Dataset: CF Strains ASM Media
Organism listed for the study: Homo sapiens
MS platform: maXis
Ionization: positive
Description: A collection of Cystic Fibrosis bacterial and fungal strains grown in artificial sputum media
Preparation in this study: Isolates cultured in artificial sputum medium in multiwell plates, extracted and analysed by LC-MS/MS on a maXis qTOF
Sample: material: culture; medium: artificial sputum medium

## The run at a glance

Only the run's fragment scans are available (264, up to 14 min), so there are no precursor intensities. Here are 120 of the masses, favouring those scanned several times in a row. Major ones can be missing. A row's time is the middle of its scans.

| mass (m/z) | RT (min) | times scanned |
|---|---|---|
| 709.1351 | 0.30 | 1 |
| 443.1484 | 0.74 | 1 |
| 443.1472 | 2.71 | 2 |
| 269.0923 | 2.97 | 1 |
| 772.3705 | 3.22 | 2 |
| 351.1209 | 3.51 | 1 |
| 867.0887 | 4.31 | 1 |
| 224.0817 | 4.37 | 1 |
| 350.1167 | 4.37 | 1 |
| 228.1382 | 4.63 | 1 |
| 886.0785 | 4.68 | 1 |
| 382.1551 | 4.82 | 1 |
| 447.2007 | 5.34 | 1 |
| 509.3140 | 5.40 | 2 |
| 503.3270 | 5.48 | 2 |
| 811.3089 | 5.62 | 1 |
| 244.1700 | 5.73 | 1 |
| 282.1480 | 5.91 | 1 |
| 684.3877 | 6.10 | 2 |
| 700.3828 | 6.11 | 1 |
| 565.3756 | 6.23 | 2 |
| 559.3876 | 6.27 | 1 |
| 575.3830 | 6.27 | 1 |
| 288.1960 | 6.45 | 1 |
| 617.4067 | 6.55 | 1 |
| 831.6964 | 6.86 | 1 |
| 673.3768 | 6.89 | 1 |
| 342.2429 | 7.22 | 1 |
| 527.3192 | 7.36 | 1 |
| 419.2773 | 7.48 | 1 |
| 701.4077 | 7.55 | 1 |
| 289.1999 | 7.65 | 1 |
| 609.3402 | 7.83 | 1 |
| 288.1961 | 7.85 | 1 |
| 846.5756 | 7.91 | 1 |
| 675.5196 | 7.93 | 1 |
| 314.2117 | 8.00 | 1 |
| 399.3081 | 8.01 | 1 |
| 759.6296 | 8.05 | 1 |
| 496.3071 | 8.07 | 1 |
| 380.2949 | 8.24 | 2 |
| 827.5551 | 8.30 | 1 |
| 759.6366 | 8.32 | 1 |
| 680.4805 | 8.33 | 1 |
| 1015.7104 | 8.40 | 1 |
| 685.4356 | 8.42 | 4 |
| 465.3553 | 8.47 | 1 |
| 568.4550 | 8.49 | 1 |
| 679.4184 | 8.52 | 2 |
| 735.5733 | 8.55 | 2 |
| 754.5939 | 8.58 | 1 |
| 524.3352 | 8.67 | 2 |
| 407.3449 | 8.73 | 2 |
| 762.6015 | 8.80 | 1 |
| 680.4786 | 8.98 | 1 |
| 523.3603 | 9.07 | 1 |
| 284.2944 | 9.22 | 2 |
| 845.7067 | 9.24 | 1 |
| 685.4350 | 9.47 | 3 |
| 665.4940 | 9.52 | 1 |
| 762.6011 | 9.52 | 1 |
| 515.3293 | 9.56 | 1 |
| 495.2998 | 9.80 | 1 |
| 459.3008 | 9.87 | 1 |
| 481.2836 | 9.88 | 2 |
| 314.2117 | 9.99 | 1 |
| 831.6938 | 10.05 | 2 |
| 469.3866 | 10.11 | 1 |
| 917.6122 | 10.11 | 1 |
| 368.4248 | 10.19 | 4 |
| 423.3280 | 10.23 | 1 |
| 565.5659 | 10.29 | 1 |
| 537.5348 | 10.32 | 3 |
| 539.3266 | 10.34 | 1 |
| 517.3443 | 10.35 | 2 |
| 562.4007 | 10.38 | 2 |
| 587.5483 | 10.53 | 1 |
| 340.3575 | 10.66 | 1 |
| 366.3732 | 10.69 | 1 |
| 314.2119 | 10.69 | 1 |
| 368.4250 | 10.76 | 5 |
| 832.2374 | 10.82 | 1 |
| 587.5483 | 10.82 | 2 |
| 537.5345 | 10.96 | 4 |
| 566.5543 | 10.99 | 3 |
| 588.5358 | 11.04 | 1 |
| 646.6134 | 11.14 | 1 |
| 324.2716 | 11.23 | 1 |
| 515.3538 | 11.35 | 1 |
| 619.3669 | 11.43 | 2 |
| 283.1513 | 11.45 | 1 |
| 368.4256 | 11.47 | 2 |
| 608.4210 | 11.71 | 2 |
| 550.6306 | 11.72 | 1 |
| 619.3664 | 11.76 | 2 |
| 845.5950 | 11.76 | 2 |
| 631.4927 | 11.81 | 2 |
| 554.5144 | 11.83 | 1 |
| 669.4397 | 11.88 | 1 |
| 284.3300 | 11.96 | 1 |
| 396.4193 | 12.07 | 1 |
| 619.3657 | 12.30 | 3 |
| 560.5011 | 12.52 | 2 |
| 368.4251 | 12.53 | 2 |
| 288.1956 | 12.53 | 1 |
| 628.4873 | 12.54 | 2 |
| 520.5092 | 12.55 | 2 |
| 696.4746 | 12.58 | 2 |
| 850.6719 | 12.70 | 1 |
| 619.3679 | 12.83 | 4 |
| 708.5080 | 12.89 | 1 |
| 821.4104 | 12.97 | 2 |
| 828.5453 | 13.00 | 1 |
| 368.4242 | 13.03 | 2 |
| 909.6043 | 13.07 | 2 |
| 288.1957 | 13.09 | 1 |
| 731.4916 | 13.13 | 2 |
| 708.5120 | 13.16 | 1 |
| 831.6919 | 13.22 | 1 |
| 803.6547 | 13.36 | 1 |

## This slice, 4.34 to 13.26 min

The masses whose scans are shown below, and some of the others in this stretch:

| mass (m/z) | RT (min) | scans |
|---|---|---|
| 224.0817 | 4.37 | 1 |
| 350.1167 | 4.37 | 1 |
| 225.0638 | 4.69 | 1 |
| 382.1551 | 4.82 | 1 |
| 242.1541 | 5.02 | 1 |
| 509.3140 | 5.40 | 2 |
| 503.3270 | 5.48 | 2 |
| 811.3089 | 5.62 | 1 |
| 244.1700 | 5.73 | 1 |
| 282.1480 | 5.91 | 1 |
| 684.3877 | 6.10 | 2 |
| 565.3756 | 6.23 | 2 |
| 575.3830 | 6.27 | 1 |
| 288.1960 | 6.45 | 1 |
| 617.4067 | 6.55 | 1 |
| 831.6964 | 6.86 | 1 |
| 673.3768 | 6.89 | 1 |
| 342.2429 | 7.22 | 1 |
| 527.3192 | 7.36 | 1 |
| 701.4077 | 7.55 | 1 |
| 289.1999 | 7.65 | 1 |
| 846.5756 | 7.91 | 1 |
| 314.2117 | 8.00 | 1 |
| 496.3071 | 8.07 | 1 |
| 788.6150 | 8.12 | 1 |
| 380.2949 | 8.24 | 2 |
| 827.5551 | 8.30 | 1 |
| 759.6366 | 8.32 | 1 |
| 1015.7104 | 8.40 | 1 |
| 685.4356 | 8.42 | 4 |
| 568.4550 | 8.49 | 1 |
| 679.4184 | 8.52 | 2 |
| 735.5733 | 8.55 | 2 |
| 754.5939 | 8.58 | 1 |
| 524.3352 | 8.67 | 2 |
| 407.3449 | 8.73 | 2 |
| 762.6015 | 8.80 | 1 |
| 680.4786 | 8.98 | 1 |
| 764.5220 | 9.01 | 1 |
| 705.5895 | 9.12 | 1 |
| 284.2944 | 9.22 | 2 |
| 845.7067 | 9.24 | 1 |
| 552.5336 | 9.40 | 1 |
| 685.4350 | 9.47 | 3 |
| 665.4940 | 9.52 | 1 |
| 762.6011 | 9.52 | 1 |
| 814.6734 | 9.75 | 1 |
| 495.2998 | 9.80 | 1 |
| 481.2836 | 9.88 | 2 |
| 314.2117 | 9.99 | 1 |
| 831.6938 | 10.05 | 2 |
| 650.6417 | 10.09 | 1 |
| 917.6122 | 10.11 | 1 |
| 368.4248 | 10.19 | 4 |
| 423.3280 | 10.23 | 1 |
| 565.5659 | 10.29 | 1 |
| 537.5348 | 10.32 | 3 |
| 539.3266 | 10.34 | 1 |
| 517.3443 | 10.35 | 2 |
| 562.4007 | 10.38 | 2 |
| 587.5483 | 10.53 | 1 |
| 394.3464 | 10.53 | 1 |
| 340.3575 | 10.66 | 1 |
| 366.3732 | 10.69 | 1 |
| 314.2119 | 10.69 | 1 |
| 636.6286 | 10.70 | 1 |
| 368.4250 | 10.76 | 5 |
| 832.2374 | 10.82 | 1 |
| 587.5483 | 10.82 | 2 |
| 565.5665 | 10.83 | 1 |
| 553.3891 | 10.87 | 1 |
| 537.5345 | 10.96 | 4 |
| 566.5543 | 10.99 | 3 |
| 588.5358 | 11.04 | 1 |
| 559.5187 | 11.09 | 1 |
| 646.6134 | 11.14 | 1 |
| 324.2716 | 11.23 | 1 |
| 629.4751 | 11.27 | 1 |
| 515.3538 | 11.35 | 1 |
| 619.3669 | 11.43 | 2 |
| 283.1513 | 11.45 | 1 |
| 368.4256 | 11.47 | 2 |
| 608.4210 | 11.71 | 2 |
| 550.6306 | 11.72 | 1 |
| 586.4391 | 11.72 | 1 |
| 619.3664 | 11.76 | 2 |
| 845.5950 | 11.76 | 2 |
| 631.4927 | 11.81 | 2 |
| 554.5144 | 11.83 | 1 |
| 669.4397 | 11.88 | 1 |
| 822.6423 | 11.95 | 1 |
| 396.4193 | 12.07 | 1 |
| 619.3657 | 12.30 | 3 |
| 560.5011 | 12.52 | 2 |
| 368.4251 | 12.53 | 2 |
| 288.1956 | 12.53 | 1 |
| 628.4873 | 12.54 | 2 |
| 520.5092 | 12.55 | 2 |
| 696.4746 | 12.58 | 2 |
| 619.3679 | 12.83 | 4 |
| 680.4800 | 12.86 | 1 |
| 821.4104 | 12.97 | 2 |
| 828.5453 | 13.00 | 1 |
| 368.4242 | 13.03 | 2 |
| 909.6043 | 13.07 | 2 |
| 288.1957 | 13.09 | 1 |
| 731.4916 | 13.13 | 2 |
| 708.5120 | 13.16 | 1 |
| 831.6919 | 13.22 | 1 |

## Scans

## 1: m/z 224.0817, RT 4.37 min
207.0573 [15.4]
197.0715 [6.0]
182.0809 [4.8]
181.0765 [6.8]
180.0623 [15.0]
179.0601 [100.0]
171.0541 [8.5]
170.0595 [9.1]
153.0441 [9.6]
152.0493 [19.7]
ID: Tentative: phenazine-1-carboxamide (C13H9N3O, [M+H]+), NC(=O)c1cccc2nc3ccccc3nc12, or a close isomer. Class: Diazanaphthalenes.
Annotated peaks: 152.0493 = C11H6N+ (loss of C2H4N2O); 170.0595 = C11H8NO+ (loss of C2H2N2); 171.0541 = C10H7N2O+ (loss of C3H3N); 179.0601 = C12H7N2+ (loss of CH3NO); 197.0715 = C12H9N2O+ (loss of HCN)

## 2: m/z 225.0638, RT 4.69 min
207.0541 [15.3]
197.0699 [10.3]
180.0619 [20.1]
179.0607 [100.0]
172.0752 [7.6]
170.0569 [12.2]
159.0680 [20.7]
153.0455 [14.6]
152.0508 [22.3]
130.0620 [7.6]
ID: C13H8N2O2, [M+H]+: phenazine-1-carboxylic acid or an isomer (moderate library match). O=C(O)c1cccc2nc3ccccc3nc12.
Annotated peaks: 152.0508 = C11H6N+ (loss of C2H3NO2); 179.0607 = C12H7N2+ (loss of CH2O2); 197.0699 = C12H9N2O+ (loss of CO); 207.0541 = C13H7N2O+ (loss of H2O)

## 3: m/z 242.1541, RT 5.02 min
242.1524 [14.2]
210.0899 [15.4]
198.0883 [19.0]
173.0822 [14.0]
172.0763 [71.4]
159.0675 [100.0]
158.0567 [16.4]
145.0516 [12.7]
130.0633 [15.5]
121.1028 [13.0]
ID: The ion is C16H20NO+. (p = 1.00). Likely class: Quinolines and derivatives.
Annotated peaks: 172.0763 = C11H10NO+ (loss of C5H10); 242.1524 = C16H20NO+ precursor

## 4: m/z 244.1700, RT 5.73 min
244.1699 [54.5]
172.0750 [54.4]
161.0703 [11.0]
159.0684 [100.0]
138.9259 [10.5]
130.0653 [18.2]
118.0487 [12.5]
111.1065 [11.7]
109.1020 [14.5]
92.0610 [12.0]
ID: C16H22NO+; most likely C16H21NO as [M+H]+. No structure assigned. (p = 0.92). Likely class: Quinolines and derivatives.
Annotated peaks: 109.1020 = C8H13+; 130.0653 = C9H8N+; 172.0750 = C11H10NO+ (loss of C5H12)

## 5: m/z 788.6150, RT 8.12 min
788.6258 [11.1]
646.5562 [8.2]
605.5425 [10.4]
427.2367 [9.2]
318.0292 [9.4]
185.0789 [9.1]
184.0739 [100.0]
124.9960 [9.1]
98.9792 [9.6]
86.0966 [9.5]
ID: phosphatidylcholine; PC 36:1; C44H86NO8P; [M+H]+.
Annotated peaks: 86.0966 = C5H12N+; 184.0739 = C5H15NO4P+; 427.2367 = C26H36O3P+; 646.5562 = C37H77NO5P+; 788.6258 = C44H87NO8P+ precursor

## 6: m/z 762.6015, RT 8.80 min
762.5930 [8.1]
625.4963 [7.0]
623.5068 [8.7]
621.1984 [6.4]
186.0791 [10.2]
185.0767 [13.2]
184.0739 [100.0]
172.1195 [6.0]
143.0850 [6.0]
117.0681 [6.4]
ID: [M+H]+ of PC 34:0, C42H84NO8P (rule-based lipid annotation).
Annotated peaks: 143.0850 = C11H11+; 184.0739 = C5H15NO4P+; 762.5930 = C42H85NO8P+ precursor

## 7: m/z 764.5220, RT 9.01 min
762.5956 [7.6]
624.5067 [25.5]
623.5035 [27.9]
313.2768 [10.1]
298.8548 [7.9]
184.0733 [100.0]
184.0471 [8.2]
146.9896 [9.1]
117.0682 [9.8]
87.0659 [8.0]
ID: The ion is C43H75NO8P+. (p = 0.95). Likely class: Glycerophospholipids.
Annotated peaks: 184.0733 = C5H15NO4P+; 623.5035 = C41H67O4+; 624.5067 = C37H71NO4P+

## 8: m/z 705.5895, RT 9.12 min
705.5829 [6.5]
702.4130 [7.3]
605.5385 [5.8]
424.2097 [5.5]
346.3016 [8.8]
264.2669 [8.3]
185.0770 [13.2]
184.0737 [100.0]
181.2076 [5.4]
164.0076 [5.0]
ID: Fragments are those of a sphingomyelin. Mass fits SM 34:0;O2, C39H81N2O6P, as [M+H]+.
Annotated peaks: 184.0737 = C5H15NO4P+; 264.2669 = C18H34N+; 605.5385 = C34H74N2O4P+; 705.5829 = C39H82N2O6P+ precursor

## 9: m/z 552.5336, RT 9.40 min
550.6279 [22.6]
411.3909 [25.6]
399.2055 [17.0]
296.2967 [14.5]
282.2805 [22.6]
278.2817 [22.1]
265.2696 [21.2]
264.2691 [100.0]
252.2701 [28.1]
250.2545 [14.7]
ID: [M+H]+ of Cer 18:1;O2/17:0, C35H69NO3 (rule-based lipid annotation). Double-bond positions are not determined.
Annotated peaks: 250.2545 = C17H32N+; 252.2701 = C17H34N+; 264.2691 = C18H34N+; 282.2805 = C18H36NO+; 296.2967 = C19H38NO+

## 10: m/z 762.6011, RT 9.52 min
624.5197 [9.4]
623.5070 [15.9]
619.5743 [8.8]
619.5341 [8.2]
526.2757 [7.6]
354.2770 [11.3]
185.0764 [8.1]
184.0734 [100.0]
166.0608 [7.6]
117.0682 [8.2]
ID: phosphatidylcholine; PC 34:0; C42H84NO8P; [M+H]+.
Annotated peaks: 184.0734 = C5H15NO4P+; 619.5341 = C39H71O5+; 619.5743 = C37H80O4P+

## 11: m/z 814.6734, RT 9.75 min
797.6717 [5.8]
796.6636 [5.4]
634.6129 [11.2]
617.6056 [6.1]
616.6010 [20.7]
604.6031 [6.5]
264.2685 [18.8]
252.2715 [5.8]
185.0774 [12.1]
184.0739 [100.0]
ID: The ion is best explained as C47H93NO7P+.
Annotated peaks: 184.0739 = C5H15NO4P+; 264.2685 = C18H34N+; 604.6031 = C40H78NO2+; 616.6010 = C41H78NO2+; 634.6129 = C41H80NO3+; 796.6636 = C47H91NO6P+ (loss of H2O)

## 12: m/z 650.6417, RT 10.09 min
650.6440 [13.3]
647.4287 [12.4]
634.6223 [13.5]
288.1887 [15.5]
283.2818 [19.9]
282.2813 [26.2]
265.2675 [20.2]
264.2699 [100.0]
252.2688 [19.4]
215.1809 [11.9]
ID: Level 3: Cer 18:1;O2/24:0 | C42H83NO3 | [M+H]+.
Annotated peaks: 215.1809 = C16H23+; 252.2688 = C17H34N+; 264.2699 = C18H34N+; 282.2813 = C18H36NO+; 650.6440 = C42H84NO3+ precursor

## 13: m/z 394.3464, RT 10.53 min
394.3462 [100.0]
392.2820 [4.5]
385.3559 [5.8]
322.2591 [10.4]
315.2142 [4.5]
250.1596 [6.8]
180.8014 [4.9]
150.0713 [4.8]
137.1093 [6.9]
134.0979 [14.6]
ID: Best ion formula, uncertain: C28H44N+.

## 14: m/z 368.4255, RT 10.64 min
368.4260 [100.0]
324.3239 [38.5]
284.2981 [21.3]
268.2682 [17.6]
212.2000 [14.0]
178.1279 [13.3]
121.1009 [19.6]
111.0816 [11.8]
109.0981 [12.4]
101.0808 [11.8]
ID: Best ion formula, uncertain: C25H54N+. Much of the strong signal is not assigned to this ion.

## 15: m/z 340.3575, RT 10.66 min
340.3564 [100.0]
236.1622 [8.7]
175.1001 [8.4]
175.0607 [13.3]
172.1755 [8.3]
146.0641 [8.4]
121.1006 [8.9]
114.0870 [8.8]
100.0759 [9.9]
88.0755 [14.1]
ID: Best ion formula, uncertain: C22H46NO+. A better scan would help confirm this.

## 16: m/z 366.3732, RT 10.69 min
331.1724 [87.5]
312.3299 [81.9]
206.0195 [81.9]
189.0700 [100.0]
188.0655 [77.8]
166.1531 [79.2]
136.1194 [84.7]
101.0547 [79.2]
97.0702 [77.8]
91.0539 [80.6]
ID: Best ion formula, uncertain: C24H48NO+. A better scan would help confirm this. Much of the strong signal is not assigned to this ion.

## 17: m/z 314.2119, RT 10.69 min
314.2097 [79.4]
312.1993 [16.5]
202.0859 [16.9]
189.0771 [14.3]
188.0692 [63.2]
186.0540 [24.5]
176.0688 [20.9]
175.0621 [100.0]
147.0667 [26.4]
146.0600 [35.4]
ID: Likely metal adduct ion. (p = 0.77)

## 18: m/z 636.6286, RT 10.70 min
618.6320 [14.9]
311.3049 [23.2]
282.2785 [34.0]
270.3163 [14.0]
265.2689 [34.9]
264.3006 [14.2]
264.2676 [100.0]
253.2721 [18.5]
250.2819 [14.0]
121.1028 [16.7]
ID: Cer 18:1;O2/23:0, C41H81NO3, [M+H]+; ceramide by its class-specific fragments.
Annotated peaks: 264.2676 = C18H34N+; 270.3163 = C18H40N+; 282.2785 = C18H36NO+

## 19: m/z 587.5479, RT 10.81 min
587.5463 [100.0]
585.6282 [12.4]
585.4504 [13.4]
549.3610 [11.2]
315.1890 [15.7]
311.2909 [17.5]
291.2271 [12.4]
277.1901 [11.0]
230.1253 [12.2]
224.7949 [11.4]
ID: The ion is C36H72N2NaO2+. Another ion of the same compound would help confirm this.

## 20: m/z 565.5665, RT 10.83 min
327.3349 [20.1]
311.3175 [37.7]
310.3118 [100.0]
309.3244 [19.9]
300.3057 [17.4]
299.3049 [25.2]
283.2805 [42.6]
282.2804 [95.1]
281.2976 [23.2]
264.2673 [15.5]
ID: Best ion formula, uncertain: C36H73N2O2+. (p = 0.57).
Annotated peaks: 264.2673 = C18H34N+; 281.2976 = C18H37N2+; 282.2804 = C18H36NO+; 299.3049 = C18H39N2O+; 309.3244 = C20H41N2+; 310.3118 = C20H40NO+; 327.3349 = C20H43N2O+
Ranked candidates for C36H72N2O2 [M+H]+: N-[2-(hexadecanoylamino)ethyl]octadecanamide, CCCCCCCCCCCCCCCCCC(=O)NCCNC(=O)CCCCCCCCCCCCCCC (0.29); N-[4-(hexadecanoylamino)butyl]hexadecanamide, CCCCCCCCCCCCCCCC(=O)NCCCCNC(=O)CCCCCCCCCCCCCCC (0.06); none of these (0.65)

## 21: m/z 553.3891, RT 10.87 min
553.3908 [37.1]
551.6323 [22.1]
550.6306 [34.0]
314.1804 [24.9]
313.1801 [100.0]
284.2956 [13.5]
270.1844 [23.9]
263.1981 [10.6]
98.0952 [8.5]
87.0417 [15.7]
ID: [M+Na]+ of C33H54O5; a weak lead is vitamin e succinate, Cc1c(C)c2c(c(C)c1OC(=O)CCC(=O)O)CCC(C)(CCCC(C)CCCC(C)CCCC(C)C)O2 or something close to it. A better scan would help confirm this. (p = 0.58).
Annotated peaks: 263.1981 = C15H28NaO2+; 553.3908 = C33H54NaO5+ precursor

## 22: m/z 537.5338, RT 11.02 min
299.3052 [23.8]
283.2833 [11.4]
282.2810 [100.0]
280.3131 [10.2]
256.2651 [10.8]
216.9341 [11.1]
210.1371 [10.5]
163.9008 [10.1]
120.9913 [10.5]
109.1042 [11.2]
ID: C34H69N2O2+; most likely C34H68N2O2 as [M+H]+. No structure assigned. A better scan would help confirm this. (p = 0.75).
Annotated peaks: 256.2651 = C16H34NO+; 282.2810 = C18H36NO+; 299.3052 = C18H39N2O+
Ranked candidates for C34H68N2O2 [M+H]+: N-[2-(hexadecanoylamino)ethyl]hexadecanamide, CCCCCCCCCCCCCCCC(=O)NCCNC(=O)CCCCCCCCCCCCCCC (0.15); 2-hexyl-N-[2-(2-hexyldecanoylamino)ethyl]decanamide, CCCCCCCCC(CCCCCC)C(=O)NCCNC(=O)C(CCCCCC)CCCCCCCC (0.03); none of these (0.82)

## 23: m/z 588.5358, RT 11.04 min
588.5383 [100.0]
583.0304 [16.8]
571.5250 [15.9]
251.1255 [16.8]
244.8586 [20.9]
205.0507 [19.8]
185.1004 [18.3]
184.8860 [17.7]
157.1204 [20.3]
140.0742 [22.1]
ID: Best ion formula, uncertain: C36H71NNaO3+. Another ion of the same compound would help confirm this.

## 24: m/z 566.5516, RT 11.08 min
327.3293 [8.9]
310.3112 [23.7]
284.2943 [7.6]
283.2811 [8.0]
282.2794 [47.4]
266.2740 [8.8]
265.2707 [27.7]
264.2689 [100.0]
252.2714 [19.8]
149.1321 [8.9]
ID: Fragments are those of a ceramide. Mass fits Cer 18:1;O2/18:0, C36H71NO3, as [M+H]+.
Annotated peaks: 149.1321 = C11H17+; 264.2689 = C18H34N+; 282.2794 = C18H36NO+; 284.2943 = C18H38NO+; 310.3112 = C20H40NO+

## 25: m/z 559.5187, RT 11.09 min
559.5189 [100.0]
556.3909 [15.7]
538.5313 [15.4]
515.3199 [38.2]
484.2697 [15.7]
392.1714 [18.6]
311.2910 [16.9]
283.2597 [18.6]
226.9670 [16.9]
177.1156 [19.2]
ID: Best ion formula, uncertain: C34H68N2NaO2+. Another ion of the same compound would help confirm this.

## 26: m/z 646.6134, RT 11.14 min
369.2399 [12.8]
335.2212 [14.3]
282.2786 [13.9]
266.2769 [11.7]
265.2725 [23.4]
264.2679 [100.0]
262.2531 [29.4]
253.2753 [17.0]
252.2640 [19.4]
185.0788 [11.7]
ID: Fragments are those of a ceramide. Mass fits Cer 18:1;O2/24:2, C42H79NO3, as [M+H]+.
Annotated peaks: 262.2531 = C18H32N+; 264.2679 = C18H34N+; 282.2786 = C18H36NO+

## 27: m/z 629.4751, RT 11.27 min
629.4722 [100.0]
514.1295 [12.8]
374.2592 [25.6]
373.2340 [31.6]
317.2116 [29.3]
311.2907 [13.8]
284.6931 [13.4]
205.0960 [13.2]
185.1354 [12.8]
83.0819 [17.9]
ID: Best ion formula, uncertain: C37H66NaO6+. A better scan would help confirm this. Much of the strong signal is not assigned to this ion.

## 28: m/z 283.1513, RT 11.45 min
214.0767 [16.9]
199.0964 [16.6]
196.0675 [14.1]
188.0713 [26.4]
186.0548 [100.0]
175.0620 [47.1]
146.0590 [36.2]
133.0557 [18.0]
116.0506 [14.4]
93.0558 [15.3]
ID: No formula scored well. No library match.

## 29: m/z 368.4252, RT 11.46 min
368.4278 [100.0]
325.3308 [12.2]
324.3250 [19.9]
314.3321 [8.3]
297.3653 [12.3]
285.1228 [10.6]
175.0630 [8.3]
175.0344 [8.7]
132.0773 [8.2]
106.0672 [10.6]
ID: Best ion formula, uncertain: C25H54N+. A better scan would help confirm this.

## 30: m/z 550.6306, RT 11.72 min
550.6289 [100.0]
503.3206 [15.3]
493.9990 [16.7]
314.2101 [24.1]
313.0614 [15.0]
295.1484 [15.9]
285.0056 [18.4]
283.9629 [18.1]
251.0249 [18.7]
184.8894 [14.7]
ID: Best ion formula, uncertain: C38H80N+. A better scan would help confirm this. Much of the strong signal is not assigned to this ion.

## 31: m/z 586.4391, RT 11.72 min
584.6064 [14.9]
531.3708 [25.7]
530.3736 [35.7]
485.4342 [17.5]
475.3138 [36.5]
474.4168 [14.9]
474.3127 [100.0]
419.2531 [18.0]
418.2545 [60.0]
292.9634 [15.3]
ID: Best ion formula, uncertain: C38H56N3O2+. A better scan would help confirm this. Much of the strong signal is not assigned to this ion.

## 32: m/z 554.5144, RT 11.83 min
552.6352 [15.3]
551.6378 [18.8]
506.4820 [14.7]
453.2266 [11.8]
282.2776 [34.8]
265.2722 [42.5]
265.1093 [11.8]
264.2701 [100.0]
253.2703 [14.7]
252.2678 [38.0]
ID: Likely the lipid Cer 34:1;O3 (C34H67NO4, [M+H]+).

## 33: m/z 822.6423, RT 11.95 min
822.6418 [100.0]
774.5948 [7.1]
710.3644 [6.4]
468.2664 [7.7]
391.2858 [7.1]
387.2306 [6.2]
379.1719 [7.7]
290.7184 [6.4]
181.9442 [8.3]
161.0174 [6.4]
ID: Best ion formula, uncertain: C46H89NNaO9+. Another ion of the same compound would help confirm this.

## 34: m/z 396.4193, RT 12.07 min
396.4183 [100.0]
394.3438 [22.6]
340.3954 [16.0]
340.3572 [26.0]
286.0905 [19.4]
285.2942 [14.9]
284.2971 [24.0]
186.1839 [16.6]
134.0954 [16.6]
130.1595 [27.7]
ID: Best ion formula, uncertain: C26H54NO+.

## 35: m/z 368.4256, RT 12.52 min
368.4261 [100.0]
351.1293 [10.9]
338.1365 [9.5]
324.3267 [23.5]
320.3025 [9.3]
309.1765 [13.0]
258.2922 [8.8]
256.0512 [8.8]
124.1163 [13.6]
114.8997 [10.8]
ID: Best ion formula, uncertain: C25H54N+. A better scan would help confirm this.

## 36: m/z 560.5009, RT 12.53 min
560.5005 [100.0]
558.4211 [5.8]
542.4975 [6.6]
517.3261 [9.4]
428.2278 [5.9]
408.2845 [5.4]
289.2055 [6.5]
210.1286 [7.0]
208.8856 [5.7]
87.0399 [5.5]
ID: The ion is C34H67NNaO3+. Another ion of the same compound would help confirm this.

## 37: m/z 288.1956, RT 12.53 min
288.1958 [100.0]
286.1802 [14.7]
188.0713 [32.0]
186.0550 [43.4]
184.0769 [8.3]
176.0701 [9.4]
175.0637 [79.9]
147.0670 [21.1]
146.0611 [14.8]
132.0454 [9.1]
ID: The ion is C18H26NO2+. (p = 0.97). Likely class: Quinolines and derivatives.
Annotated peaks: 132.0454 = C8H6NO+; 146.0611 = C9H8NO+; 176.0701 = C10H10NO2+; 188.0713 = C11H10NO2+; 288.1958 = C18H26NO2+ precursor

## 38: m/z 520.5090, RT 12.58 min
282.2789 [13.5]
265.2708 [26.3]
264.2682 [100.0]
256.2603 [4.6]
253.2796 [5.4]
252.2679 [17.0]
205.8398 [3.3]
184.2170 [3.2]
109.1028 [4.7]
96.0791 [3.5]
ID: The fragments point to ceramide: Cer 18:1;O2/16:0, C34H67NO3, [M+H-H2O]+.
Annotated peaks: 252.2679 = C17H34N+; 264.2682 = C18H34N+; 282.2789 = C18H36NO+

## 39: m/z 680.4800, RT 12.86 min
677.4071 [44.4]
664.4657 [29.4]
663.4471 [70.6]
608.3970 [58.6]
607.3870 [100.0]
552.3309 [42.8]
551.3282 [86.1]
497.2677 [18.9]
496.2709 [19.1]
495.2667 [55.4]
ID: Tentatively Tris(2,4-di-tert-butylphenyl)phosphate, CC(C)(C)c1ccc(OP(=O)(Oc2ccc(C(C)(C)C)cc2C(C)(C)C)Oc2ccc(C(C)(C)C)cc2C(C)(C)C)c(C(C)(C)C)c1 (C42H63O4P, [M+NH4]+). (p = 0.67).
Annotated peaks: 495.2667 = C30H40O4P+; 551.3282 = C34H48O4P+; 607.3870 = C38H56O4P+ (loss of C4H11N)
Ranked candidates for C42H63O4P [M+NH4]+: Tris(2,4-di-tert-butylphenyl)phosphate, CC(C)(C)c1ccc(OP(=O)(Oc2ccc(C(C)(C)C)cc2C(C)(C)C)Oc2ccc(C(C)(C)C)cc2C(C)(C)C)c(C(C)(C)C)c1 (0.67); none of these (0.33)

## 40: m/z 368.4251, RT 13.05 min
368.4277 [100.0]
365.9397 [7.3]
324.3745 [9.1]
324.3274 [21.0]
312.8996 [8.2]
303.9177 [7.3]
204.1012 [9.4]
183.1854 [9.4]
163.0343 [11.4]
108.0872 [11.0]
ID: Best ion formula, uncertain: C25H54N+. A better scan would help confirm this.

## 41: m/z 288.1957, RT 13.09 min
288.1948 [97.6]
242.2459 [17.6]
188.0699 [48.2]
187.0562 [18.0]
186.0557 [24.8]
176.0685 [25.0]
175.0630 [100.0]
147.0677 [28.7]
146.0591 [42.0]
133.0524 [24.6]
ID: The ion is C18H26NO2+. (p = 0.98). Likely class: Quinolines and derivatives.
Annotated peaks: 146.0591 = C9H8NO+; 188.0699 = C11H10NO2+; 288.1948 = C18H26NO2+ precursor

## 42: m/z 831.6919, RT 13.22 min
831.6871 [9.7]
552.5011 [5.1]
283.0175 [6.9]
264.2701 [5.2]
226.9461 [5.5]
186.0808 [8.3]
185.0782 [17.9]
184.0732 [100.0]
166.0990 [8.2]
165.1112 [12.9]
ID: Best ion formula, uncertain: C47H96N2O7P+. A better scan would help confirm this. (p = 0.73).
Annotated peaks: 165.1112 = C7H17O4+; 184.0732 = C5H15NO4P+; 264.2701 = C18H34N+; 552.5011 = C34H66NO4+; 831.6871 = C47H96N2O7P+ precursor

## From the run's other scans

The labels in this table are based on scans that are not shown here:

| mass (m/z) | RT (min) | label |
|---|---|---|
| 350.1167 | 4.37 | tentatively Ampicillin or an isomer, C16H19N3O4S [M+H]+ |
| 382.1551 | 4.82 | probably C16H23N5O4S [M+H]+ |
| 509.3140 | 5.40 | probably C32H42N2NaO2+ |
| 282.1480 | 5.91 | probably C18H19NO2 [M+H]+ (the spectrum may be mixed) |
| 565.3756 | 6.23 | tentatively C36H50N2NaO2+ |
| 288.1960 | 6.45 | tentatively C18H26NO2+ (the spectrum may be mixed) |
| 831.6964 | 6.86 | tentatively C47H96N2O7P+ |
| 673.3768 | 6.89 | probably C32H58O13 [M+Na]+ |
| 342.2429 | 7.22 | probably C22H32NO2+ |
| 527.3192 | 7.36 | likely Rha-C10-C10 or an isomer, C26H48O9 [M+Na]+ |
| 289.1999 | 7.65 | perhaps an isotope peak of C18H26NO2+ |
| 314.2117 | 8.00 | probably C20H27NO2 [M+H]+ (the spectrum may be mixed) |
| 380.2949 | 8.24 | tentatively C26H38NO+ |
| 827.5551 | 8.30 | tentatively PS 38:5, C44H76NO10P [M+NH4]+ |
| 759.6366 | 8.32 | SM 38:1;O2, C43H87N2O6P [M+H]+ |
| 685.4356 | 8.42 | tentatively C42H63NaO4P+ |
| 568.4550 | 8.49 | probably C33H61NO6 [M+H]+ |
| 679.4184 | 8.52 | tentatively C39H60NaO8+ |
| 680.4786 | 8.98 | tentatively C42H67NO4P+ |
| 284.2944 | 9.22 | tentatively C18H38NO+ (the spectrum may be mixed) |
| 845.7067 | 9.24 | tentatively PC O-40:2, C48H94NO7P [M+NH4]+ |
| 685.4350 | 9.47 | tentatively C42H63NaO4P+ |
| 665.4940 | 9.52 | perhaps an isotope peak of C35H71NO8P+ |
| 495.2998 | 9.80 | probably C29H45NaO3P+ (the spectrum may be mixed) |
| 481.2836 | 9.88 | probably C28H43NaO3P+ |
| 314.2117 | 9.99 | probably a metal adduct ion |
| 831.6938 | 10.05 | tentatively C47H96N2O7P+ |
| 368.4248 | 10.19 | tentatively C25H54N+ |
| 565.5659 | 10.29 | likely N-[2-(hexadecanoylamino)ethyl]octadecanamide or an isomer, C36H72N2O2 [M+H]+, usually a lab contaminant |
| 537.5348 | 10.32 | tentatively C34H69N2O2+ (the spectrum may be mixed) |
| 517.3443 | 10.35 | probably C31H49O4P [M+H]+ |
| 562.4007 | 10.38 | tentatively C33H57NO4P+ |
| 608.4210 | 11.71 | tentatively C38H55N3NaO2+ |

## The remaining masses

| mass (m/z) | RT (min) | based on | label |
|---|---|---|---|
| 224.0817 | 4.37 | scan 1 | tentatively phenazine-1-carboxamide or an isomer, C13H9N3O [M+H]+ |
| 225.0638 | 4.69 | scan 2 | tentatively phenazine-1-carboxylic acid or an isomer, C13H8N2O2 [M+H]+ |
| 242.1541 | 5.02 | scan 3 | C16H20NO+ |
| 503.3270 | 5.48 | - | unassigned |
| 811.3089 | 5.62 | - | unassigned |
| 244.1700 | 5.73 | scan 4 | probably C16H21NO [M+H]+ |
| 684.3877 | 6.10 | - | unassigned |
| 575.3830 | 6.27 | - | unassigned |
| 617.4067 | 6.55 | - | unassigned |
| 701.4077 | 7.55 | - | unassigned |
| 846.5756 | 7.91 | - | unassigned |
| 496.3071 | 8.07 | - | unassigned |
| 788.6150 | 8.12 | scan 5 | PC 36:1, C44H86NO8P [M+H]+ |
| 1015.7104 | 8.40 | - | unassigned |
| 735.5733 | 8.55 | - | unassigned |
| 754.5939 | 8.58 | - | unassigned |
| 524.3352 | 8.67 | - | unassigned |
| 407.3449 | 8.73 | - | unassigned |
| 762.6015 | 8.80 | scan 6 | PC 34:0, C42H84NO8P [M+H]+ |
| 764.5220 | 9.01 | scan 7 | C43H75NO8P+ |
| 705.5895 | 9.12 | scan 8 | SM 34:0;O2, C39H81N2O6P [M+H]+ |
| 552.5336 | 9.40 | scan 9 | Cer 18:1;O2/17:0, C35H69NO3 [M+H]+ |
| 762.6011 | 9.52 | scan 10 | PC 34:0, C42H84NO8P [M+H]+ |
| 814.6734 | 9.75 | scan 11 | C47H93NO7P+ |
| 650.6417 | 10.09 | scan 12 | Cer 18:1;O2/24:0, C42H83NO3 [M+H]+ |
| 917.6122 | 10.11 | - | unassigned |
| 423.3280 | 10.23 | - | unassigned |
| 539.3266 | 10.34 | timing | probably [M+Na]+ of the molecule that gives 517.3443 (C31H49O4P) |
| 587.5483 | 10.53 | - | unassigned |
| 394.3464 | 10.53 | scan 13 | tentatively C28H44N+ |
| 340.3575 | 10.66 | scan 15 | tentatively C22H46NO+ |
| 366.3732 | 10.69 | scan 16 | tentatively C24H48NO+ (the spectrum may be mixed) |
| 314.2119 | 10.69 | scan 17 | probably a metal adduct ion |
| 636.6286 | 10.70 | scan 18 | Cer 18:1;O2/23:0, C41H81NO3 [M+H]+ |
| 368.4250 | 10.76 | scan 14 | tentatively C25H54N+ (the spectrum may be mixed) |
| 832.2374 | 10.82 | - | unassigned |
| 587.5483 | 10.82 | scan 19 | probably C36H72N2NaO2+ |
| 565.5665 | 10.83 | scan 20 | tentatively C36H73N2O2+ |
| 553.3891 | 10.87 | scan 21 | tentatively vitamin e succinate or an isomer, C33H54O5 [M+Na]+ |
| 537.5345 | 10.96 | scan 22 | probably C34H68N2O2 [M+H]+ |
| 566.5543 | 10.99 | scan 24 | Cer 18:1;O2/18:0, C36H71NO3 [M+H]+ |
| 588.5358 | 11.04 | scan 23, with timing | probably [M+Na]+ of the molecule that gives 566.5543 (Cer 18:1;O2/18:0) |
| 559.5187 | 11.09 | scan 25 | tentatively C34H68N2NaO2+ |
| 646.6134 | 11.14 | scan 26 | Cer 18:1;O2/24:2, C42H79NO3 [M+H]+ |
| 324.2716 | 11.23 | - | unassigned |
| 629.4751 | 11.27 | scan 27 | tentatively C37H66NaO6+ (the spectrum may be mixed) |
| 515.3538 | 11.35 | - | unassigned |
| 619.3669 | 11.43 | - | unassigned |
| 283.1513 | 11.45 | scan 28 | unassigned |
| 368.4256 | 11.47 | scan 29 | tentatively C25H54N+ |
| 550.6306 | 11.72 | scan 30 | tentatively C38H80N+ (the spectrum may be mixed) |
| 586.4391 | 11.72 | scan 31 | tentatively C38H56N3O2+ (the spectrum may be mixed) |
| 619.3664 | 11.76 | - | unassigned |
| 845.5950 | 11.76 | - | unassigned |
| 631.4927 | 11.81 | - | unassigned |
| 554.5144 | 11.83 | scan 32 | likely Cer 34:1;O3, C34H67NO4 [M+H]+ |
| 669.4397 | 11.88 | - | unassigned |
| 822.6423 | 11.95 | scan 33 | tentatively C46H89NNaO9+ |
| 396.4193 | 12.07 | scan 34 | tentatively C26H54NO+ |
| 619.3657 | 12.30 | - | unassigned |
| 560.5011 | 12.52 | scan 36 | probably C34H67NNaO3+ |
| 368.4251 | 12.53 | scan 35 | tentatively C25H54N+ |
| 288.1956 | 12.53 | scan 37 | C18H26NO2+ |
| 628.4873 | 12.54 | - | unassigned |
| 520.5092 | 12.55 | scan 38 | Cer 18:1;O2/16:0, C34H67NO3 [M+H-H2O]+ |
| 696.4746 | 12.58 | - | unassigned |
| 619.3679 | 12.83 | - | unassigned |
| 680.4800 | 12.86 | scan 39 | tentatively Tris(2,4-di-tert-butylphenyl)phosphate, C42H63O4P [M+NH4]+, usually a lab contaminant |
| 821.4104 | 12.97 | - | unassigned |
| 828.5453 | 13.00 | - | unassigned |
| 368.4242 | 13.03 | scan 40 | tentatively C25H54N+ |
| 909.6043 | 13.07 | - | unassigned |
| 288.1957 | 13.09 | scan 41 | C18H26NO2+ |
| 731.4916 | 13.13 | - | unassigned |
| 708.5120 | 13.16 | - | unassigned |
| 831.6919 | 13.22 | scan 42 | tentatively C47H96N2O7P+ |

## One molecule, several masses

- At 10.35 min, 2 masses probably come from one molecule, C31H49O4P: 517.3443 [M+H]+ and 539.3266 [M+Na]+.
- At 10.99 min, 2 masses probably come from one molecule, Cer 18:1;O2/18:0 (C36H71NO3): 566.5543 [M+H]+ and 588.5358 [M+Na]+.